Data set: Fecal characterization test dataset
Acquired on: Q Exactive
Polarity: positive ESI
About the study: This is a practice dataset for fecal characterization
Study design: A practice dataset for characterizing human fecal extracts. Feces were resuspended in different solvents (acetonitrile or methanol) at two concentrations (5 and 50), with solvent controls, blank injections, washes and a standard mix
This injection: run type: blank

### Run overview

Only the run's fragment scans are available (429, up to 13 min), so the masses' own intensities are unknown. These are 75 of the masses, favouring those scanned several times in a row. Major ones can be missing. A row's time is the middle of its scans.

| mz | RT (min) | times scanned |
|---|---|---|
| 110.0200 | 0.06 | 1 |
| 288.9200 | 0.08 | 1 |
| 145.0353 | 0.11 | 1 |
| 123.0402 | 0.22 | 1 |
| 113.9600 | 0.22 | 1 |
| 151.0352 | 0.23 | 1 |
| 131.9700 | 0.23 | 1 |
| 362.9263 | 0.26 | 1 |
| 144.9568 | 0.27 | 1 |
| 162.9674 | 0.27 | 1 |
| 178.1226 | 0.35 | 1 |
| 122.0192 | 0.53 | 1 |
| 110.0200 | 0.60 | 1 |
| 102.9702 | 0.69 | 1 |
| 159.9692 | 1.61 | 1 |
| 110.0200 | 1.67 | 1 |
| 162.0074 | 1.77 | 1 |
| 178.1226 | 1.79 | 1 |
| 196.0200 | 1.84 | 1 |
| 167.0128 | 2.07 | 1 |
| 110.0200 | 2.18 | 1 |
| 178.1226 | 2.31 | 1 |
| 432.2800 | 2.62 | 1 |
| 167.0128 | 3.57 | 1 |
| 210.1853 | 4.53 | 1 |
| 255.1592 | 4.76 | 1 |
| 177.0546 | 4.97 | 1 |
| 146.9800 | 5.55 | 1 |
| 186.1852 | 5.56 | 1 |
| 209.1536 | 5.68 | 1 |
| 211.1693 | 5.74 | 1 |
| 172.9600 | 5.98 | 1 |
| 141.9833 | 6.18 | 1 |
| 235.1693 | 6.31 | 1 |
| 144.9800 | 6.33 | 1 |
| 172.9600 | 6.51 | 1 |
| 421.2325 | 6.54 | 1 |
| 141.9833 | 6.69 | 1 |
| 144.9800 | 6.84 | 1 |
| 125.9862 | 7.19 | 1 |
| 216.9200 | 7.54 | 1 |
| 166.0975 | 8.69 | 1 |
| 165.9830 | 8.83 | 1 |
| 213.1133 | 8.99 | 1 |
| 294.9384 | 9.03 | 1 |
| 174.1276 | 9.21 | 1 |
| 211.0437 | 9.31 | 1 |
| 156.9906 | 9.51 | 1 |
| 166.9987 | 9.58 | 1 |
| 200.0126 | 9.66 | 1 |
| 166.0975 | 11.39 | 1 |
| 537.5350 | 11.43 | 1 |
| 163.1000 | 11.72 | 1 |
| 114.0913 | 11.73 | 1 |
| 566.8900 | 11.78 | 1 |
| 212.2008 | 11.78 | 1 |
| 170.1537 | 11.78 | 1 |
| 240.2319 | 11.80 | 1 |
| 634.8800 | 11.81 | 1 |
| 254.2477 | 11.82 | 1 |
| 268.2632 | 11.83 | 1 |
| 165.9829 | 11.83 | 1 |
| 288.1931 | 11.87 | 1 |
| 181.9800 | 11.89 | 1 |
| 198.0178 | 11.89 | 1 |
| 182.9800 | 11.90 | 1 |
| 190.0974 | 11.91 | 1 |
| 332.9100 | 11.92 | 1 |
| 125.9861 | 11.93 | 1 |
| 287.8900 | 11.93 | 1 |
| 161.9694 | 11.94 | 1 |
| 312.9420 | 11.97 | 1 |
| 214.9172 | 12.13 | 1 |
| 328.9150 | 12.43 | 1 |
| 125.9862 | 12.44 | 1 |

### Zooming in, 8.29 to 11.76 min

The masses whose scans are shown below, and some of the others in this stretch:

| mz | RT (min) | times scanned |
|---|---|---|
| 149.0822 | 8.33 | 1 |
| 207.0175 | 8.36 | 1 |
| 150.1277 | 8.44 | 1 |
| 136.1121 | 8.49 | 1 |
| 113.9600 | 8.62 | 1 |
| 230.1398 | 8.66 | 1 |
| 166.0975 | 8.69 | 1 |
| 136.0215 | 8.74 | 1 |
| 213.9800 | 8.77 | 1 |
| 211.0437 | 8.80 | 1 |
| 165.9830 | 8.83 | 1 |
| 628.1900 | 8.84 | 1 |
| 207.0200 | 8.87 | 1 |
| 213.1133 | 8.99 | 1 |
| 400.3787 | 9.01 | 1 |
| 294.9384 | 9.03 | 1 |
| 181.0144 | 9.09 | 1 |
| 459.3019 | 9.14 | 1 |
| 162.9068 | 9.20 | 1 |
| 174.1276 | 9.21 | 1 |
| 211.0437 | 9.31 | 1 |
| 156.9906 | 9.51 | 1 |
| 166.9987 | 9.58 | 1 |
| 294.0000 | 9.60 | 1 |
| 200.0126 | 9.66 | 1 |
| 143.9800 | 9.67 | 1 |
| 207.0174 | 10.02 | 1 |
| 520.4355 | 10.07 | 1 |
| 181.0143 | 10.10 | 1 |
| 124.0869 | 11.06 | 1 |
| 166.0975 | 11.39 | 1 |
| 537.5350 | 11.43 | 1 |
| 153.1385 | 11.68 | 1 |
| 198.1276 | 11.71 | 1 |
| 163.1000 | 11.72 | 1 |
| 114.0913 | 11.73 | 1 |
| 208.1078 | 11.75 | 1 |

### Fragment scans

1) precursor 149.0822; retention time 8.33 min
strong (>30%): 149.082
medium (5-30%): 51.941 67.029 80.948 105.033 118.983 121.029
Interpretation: Ion formula probably C7H9N4+. A better scan would help confirm this.

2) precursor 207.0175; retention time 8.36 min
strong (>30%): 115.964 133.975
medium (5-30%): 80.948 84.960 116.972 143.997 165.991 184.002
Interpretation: Likely inorganic or metal-containing ion.

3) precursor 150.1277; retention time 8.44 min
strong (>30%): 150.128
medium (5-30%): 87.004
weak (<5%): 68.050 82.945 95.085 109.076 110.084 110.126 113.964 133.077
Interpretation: Ion formula probably C10H16N+.

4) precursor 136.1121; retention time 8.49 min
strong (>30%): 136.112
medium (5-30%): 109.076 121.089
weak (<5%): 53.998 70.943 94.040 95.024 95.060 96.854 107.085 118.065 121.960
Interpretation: Ion formula C9H14N+; adduct and structure open.

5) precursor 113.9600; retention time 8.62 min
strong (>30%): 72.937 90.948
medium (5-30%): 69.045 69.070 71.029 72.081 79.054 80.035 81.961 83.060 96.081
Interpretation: Likely inorganic or metal-containing ion.

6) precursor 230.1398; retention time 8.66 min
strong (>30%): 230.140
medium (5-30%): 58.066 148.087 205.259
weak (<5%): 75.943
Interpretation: Ion C12H16N5+, likely [M+H]+ of C12H15N5; structure open.
Peaks: m/z 58.066 C3H8N+; m/z 148.087 C8H10N3+; m/z 230.140 C12H16N5+ precursor

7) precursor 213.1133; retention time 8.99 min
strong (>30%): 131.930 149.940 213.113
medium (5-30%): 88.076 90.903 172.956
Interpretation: Likely inorganic or metal-containing ion.

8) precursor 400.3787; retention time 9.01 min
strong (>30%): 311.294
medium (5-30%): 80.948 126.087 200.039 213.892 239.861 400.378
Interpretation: Ion formula probably C24H50NO3+.
Peaks: m/z 311.294 C20H39O2+; m/z 400.378 C24H50NO3+ precursor

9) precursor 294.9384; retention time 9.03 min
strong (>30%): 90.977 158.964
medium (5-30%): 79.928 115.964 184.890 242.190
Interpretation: Likely salt cluster ion.

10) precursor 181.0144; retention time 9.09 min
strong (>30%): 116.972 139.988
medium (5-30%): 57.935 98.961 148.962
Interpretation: Likely inorganic or metal-containing ion.

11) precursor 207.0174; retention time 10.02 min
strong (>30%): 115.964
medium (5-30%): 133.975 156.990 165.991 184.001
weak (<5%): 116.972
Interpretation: Likely inorganic or metal-containing ion.

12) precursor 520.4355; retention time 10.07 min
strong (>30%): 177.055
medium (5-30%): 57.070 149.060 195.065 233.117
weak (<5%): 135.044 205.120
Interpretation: Ion C32H58NO4+, likely [M+NH4]+ of C32H54O4; structure open.
Peaks: m/z 57.070 C4H9+; m/z 135.044 C8H7O2+; m/z 149.060 C9H9O2+; m/z 177.055 C10H9O3+; m/z 195.065 C10H11O4+; m/z 233.117 C14H17O3+

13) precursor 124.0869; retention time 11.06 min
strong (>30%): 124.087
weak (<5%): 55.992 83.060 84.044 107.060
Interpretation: Ion formula C6H10N3+; adduct and structure open.
Peaks: m/z 83.060 C4H7N2+; m/z 107.060 C6H7N2+; m/z 124.087 C6H10N3+ precursor

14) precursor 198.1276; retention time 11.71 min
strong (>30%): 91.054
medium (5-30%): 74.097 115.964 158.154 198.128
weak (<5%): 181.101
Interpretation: Ion formula C14H16N+; adduct and structure open. Likely class: Benzene and substituted derivatives.
Peaks: m/z 91.054 C7H7+; m/z 181.101 C14H13+; m/z 198.128 C14H16N+ precursor

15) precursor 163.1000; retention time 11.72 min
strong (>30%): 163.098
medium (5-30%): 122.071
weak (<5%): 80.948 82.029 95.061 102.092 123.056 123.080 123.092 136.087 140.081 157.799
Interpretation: Ion formula C8H11N4+; adduct and structure open.
Peaks: m/z 95.061 C5H7N2+; m/z 122.071 C6H8N3+; m/z 123.080 C6H9N3+•; m/z 123.092 C7H11N2+; m/z 136.087 C7H10N3+; m/z 163.098 C8H11N4+ precursor

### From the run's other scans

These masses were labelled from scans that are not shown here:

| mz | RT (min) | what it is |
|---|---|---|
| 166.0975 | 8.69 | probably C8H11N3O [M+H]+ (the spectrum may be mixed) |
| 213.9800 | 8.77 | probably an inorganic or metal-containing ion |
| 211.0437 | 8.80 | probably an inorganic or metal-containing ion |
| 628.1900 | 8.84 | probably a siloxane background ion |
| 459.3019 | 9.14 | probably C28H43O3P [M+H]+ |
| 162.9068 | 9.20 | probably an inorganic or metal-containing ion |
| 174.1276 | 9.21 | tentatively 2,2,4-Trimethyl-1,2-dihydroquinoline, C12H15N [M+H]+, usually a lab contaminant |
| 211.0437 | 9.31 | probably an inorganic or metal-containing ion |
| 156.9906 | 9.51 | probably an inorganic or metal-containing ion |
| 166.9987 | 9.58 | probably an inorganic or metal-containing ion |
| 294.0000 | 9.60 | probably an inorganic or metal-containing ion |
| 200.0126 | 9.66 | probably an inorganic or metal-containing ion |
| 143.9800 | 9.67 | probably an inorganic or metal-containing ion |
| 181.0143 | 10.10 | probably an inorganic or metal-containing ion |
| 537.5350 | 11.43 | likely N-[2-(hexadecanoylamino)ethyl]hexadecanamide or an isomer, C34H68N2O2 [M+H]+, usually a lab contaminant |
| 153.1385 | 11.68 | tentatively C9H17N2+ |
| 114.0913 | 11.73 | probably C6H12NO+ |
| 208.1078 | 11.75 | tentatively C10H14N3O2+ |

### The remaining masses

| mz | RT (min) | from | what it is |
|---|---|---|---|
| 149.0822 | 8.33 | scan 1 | tentatively C7H9N4+ |
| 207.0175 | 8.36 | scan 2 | probably an inorganic or metal-containing ion |
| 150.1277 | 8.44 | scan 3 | tentatively C10H16N+ |
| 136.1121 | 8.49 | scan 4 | probably C9H14N+ |
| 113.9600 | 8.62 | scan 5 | probably an inorganic or metal-containing ion |
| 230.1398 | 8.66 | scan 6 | probably C12H15N5 [M+H]+ |
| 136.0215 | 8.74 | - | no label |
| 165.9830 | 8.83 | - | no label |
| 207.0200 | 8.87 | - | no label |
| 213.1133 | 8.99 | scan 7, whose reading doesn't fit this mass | no label |
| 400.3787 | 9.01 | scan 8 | tentatively C24H50NO3+ |
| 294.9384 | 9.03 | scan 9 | probably a salt cluster ion |
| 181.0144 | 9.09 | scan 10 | probably an inorganic or metal-containing ion |
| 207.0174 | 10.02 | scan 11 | probably an inorganic or metal-containing ion |
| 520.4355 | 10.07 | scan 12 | probably C32H54O4 [M+NH4]+ |
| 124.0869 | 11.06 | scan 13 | C6H10N3+ |
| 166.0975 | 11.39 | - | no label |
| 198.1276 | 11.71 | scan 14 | C14H16N+ |
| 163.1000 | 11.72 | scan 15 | C8H11N4+ |